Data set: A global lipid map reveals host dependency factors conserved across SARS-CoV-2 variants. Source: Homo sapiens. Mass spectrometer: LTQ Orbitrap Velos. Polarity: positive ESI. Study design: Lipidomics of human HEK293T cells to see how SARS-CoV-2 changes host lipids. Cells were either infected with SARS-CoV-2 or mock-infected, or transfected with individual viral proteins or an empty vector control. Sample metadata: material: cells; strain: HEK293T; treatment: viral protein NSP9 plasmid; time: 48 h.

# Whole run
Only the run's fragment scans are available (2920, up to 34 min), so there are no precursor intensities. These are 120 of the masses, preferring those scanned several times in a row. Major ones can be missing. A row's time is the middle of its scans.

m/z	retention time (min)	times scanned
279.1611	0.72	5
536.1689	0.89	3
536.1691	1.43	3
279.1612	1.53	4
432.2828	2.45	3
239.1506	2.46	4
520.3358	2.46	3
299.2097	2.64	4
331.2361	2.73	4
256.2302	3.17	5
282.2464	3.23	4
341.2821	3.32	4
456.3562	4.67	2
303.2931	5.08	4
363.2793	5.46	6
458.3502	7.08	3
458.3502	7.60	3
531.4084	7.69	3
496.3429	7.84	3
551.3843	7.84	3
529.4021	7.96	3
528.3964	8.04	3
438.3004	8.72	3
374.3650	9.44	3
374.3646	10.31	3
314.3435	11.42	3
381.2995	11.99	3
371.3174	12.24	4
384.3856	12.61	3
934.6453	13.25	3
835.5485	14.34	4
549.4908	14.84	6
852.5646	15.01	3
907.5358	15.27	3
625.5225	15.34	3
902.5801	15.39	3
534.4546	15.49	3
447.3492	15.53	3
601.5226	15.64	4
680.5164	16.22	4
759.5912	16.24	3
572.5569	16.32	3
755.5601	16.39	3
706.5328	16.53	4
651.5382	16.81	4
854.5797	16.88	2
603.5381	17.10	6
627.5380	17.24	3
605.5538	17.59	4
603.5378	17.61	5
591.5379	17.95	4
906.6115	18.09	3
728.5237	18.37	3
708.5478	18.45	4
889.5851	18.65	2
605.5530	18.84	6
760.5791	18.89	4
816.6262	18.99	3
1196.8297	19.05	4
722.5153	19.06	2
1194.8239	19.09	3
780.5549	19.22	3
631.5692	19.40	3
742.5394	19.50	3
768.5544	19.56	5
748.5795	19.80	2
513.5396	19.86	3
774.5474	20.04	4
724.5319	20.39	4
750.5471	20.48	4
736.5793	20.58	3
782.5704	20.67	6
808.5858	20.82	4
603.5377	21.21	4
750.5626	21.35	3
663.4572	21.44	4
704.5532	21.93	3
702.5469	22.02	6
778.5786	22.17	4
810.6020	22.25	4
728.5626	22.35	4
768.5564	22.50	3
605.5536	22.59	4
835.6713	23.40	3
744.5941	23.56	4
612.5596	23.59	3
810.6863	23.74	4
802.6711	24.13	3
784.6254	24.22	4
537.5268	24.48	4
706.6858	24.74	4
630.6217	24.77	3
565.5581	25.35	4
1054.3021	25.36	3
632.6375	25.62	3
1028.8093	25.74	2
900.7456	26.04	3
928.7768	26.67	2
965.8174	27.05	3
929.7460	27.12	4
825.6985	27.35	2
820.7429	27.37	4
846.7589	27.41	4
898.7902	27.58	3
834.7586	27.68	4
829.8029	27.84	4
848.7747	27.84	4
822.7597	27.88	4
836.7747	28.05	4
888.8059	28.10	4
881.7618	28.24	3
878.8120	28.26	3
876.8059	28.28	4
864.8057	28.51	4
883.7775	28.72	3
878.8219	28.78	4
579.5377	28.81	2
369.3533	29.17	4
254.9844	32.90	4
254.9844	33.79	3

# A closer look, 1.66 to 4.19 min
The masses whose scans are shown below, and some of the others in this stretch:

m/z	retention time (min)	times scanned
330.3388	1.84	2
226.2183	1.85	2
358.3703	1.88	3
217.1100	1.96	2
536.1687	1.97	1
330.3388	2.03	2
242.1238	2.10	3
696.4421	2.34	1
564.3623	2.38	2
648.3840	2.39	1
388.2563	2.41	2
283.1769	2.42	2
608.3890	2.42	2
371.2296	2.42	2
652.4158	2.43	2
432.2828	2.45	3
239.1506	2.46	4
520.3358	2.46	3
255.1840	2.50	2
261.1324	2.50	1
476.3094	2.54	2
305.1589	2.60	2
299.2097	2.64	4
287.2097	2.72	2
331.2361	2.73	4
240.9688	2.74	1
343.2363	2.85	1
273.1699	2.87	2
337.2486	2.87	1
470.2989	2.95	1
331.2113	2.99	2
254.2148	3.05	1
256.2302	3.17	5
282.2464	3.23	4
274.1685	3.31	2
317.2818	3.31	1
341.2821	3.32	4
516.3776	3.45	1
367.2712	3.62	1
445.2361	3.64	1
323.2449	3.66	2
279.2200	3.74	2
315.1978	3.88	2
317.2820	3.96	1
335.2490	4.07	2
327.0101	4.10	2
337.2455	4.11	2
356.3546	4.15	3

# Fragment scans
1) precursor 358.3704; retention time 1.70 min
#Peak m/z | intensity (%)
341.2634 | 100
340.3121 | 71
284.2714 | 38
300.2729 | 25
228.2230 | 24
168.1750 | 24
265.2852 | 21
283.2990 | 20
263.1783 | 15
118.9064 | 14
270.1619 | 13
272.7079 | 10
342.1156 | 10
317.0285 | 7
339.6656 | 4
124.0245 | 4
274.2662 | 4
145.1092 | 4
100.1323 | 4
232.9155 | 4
Tentative composition C22H48NO2+. A better scan would help confirm this. Much of the strong signal is not assigned to this ion.

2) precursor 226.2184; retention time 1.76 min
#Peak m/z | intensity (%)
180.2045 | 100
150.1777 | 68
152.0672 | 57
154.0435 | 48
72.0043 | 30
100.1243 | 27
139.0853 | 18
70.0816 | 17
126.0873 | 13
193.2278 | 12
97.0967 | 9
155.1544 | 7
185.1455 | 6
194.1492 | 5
Tentative composition C14H28NO+. A better scan would help confirm this. Much of the strong signal is not assigned to this ion.

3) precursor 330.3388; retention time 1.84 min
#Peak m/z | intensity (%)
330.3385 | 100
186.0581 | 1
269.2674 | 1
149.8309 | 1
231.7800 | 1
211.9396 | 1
Tentative composition C20H44NO2+.

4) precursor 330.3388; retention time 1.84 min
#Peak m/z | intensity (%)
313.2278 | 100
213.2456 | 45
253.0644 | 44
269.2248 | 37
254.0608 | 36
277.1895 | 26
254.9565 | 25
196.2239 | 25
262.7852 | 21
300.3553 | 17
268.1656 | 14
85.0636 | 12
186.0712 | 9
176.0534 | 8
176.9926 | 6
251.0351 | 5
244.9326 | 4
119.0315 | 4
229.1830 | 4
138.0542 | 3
Tentative composition C20H44NO2+. A better scan would help confirm this. Much of the strong signal is not assigned to this ion.

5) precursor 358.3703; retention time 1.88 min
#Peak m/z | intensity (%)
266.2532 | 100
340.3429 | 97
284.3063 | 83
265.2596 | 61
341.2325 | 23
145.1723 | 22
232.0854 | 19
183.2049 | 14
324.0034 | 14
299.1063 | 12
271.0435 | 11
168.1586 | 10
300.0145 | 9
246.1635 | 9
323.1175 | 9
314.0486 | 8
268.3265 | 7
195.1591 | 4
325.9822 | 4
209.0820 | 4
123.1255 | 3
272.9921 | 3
Tentative composition C22H48NO2+. A better scan would help confirm this. Much of the strong signal is not assigned to this ion.

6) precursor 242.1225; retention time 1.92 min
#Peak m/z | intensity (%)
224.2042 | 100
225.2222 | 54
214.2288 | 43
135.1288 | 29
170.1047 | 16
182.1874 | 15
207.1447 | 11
Tentative composition C12H20NO2S+. A better scan would help confirm this. Much of the strong signal is not assigned to this ion.

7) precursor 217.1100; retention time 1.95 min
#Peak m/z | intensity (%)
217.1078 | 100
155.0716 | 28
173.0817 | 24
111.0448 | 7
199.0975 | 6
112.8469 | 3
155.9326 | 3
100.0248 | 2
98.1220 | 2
Low-mass fragments fit 155.0716 C8H11O3+.

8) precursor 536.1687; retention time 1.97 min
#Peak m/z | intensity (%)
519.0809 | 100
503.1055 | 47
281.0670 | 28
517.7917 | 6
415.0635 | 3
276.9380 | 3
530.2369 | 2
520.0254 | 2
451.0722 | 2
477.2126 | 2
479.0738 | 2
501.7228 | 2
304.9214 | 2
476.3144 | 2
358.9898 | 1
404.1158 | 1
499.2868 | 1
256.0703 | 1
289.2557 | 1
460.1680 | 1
Reads as siloxane background ion. A better scan would help confirm this.

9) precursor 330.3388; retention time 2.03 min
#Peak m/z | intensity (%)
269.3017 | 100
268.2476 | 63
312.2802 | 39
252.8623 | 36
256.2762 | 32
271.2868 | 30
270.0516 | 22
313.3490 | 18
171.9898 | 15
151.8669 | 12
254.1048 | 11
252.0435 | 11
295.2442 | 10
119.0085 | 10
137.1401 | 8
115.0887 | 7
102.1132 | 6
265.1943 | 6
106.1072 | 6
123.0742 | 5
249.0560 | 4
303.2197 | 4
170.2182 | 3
Tentative composition C20H44NO2+. A better scan would help confirm this. Much of the strong signal is not assigned to this ion.

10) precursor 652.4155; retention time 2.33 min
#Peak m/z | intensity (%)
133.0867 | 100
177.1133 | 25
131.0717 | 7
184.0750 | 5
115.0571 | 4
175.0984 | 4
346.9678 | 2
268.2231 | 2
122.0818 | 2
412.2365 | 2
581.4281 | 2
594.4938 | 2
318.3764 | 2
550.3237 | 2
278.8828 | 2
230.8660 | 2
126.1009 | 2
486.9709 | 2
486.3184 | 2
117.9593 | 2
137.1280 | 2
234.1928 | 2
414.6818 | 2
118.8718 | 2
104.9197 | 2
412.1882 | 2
Likely HO-PEG14-OH, OCCOCCOCCOCCOCCOCCOCCOCCOCCOCCOCCOCCOCCOCCO (C28H58O15, [M+NH4]+). Class: Organooxygen compounds.
Possible structures for C28H58O15 [M+NH4]+ (probability):
- HO-PEG14-OH, OCCOCCOCCOCCOCCOCCOCCOCCOCCOCCOCCOCCOCCOCCO: 79%
- none of these: 21%
Peaks:
- 177.1133 = C8H17O4+
- 133.0867 = C6H13O3+
- 131.0717 = C6H11O3+

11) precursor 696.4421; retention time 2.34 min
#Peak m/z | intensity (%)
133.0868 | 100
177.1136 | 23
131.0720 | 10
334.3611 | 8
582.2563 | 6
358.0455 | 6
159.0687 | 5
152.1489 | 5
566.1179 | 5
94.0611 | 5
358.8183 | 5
[M+NH4]+ of C30H62O16; best candidate, uncertain: HO-PEG15-OH, OCCOCCOCCOCCOCCOCCOCCOCCOCCOCCOCCOCCOCCOCCOCCO. Class: Organooxygen compounds.
Possible structures for C30H62O16 [M+NH4]+ (probability):
- HO-PEG15-OH, OCCOCCOCCOCCOCCOCCOCCOCCOCCOCCOCCOCCOCCOCCOCCO: 59%
- none of these: 41%
Peaks:
- 177.1136 = C8H17O4+
- 133.0868 = C6H13O3+
- 131.0720 = C6H11O3+

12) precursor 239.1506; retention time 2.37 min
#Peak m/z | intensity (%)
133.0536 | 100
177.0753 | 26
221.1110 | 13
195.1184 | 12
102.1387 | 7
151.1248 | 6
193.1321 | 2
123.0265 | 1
Ion formula C10H23O6+; adduct and structure open. A better scan would help confirm this. Much of the strong signal is not assigned to this ion.

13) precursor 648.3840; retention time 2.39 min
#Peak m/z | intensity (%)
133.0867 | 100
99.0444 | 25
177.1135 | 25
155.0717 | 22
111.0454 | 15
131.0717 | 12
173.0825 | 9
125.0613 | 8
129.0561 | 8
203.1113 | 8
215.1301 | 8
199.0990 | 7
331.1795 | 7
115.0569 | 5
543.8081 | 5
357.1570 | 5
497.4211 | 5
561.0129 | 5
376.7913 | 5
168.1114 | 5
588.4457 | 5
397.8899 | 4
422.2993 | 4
Ion C28H58NO15+, likely [M+NH4]+ of C28H54O15; structure open.
Peaks:
- 177.1135 = C8H17O4+
- 173.0825 = C8H13O4+
- 155.0717 = C8H11O3+
- 133.0867 = C6H13O3+
- 131.0717 = C6H11O3+
- 129.0561 = C6H9O3+
- 125.0613 = C7H9O2+
- 111.0454 = C6H7O2+
- 99.0444 = C5H7O2+

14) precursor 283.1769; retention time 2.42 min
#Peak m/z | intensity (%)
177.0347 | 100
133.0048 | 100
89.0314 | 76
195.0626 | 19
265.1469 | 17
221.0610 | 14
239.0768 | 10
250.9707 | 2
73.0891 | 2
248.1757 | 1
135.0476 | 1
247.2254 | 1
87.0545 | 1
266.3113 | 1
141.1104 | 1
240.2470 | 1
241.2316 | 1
Ion formula C12H27O7+; adduct and structure open. A better scan would help confirm this. Much of the strong signal is not assigned to this ion.

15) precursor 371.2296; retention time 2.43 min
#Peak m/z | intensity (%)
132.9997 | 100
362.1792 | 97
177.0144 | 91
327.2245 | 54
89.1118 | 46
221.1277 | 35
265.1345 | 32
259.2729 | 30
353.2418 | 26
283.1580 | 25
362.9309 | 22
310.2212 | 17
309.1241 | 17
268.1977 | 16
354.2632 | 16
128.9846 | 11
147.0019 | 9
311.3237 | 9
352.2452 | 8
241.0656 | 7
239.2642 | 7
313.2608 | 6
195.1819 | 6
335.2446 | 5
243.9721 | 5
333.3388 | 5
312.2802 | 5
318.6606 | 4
Tentative composition C16H35O9+. A better scan would help confirm this. Much of the strong signal is not assigned to this ion.

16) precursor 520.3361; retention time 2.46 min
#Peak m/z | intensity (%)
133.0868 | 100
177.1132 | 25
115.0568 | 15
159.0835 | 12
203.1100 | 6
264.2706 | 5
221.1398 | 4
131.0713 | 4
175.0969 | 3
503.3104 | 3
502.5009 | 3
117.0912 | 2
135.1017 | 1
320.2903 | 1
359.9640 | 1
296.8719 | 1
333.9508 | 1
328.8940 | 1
Likely undecaethylene glycol, OCCOCCOCCOCCOCCOCCOCCOCCOCCOCCOCCO (C22H46O12, [M+NH4]+). Class: Organooxygen compounds.
Possible structures for C22H46O12 [M+NH4]+ (probability):
- undecaethylene glycol, OCCOCCOCCOCCOCCOCCOCCOCCOCCOCCOCCO: 80%
- none of these: 20%
Peaks:
- 264.2706 = C18H34N+
- 221.1398 = C10H21O5+
- 177.1132 = C8H17O4+
- 133.0868 = C6H13O3+

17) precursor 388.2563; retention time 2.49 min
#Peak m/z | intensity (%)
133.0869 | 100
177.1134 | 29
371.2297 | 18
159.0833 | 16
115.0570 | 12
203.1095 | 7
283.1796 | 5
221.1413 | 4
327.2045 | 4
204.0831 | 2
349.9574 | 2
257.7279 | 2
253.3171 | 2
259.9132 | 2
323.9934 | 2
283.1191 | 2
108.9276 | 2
Likely Octaethylene glycol, OCCOCCOCCOCCOCCOCCOCCOCCO (C16H34O9, [M+NH4]+). Class: Organooxygen compounds.
Possible structures for C16H34O9 [M+NH4]+ (probability):
- Octaethylene glycol, OCCOCCOCCOCCOCCOCCOCCOCCO: 89%
- none of these: 11%
Peaks:
- 371.2297 = C16H35O9+ (NH3 lost)
- 177.1134 = C8H17O4+
- 133.0869 = C6H13O3+

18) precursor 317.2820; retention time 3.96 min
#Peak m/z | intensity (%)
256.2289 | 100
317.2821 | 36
Tentative composition C17H37N2O3+. A better scan would help confirm this.
Peaks:
- 317.2821 = precursor
- 256.2289 = C15H30NO2+ (C2H7NO lost)

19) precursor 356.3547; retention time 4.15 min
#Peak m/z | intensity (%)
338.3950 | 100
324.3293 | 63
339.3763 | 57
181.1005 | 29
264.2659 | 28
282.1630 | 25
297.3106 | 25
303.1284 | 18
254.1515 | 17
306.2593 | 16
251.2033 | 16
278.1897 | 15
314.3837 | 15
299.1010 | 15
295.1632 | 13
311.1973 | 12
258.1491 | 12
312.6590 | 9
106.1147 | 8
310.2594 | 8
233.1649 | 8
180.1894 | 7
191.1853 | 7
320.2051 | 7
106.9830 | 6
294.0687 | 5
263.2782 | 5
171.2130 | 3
Tentative composition C22H46NO2+. Much of the strong signal is not assigned to this ion.

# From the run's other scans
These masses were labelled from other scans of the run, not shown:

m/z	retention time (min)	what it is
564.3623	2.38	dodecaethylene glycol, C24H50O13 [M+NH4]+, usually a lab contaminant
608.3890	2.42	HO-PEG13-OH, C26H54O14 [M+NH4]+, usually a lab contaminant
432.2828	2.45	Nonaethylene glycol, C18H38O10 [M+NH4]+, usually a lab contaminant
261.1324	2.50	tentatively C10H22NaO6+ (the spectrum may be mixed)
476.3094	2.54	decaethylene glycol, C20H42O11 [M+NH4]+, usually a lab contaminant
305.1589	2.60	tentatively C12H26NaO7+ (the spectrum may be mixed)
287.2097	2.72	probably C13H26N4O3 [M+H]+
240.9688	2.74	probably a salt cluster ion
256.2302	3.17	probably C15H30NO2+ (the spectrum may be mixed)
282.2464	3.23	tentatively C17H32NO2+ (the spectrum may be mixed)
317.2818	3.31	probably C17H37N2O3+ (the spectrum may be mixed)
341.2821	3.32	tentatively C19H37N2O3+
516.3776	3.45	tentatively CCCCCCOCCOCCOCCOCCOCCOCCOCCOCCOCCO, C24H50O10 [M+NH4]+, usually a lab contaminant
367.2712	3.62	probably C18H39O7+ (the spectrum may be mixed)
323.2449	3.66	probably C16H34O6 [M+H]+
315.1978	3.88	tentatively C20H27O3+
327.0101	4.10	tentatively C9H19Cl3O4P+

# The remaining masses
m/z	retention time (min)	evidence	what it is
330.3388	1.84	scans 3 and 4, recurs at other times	tentatively C20H44NO2+ (perhaps background, or a peak's tail)
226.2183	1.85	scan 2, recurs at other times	tentatively C14H28NO+ (the spectrum may be mixed) (perhaps background, or a peak's tail)
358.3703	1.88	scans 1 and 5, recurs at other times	tentatively C22H48NO2+ (the spectrum may be mixed) (perhaps background, or a peak's tail)
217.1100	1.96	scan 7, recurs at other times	unknown (perhaps background, or a peak's tail)
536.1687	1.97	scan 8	probably a siloxane background ion
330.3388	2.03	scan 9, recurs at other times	tentatively C20H44NO2+ (the spectrum may be mixed) (perhaps background, or a peak's tail)
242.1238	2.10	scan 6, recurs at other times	tentatively C12H20NO2S+ (the spectrum may be mixed) (perhaps background, or a peak's tail)
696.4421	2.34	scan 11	tentatively HO-PEG15-OH, C30H62O16 [M+NH4]+, usually a lab contaminant
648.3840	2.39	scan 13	probably C28H54O15 [M+NH4]+
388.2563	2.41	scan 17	likely Octaethylene glycol, C16H34O9 [M+NH4]+, usually a lab contaminant
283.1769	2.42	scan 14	probably C12H27O7+ (the spectrum may be mixed)
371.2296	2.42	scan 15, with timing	probably [M+H]+ of the molecule that gives 388.2563 (likely Octaethylene glycol), usually a lab contaminant
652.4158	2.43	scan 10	likely HO-PEG14-OH, C28H58O15 [M+NH4]+, usually a lab contaminant
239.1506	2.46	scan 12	probably C10H23O6+ (the spectrum may be mixed)
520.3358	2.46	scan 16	likely undecaethylene glycol, C22H46O12 [M+NH4]+, usually a lab contaminant
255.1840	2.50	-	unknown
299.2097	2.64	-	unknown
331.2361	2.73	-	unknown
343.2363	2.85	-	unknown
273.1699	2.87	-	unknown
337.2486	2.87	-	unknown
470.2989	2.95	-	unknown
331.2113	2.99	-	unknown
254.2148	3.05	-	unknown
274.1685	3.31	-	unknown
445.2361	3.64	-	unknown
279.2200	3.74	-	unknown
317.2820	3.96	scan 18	tentatively C17H37N2O3+
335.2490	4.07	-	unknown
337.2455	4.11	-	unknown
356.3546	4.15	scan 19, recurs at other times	tentatively C22H46NO2+ (the spectrum may be mixed) (perhaps background, or a peak's tail)

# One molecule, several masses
- At 2.41 min, 2 masses probably come from one molecule, likely Octaethylene glycol (C16H34O9), usually a lab contaminant: 388.2563 [M+NH4]+ and 371.2296 [M+H]+.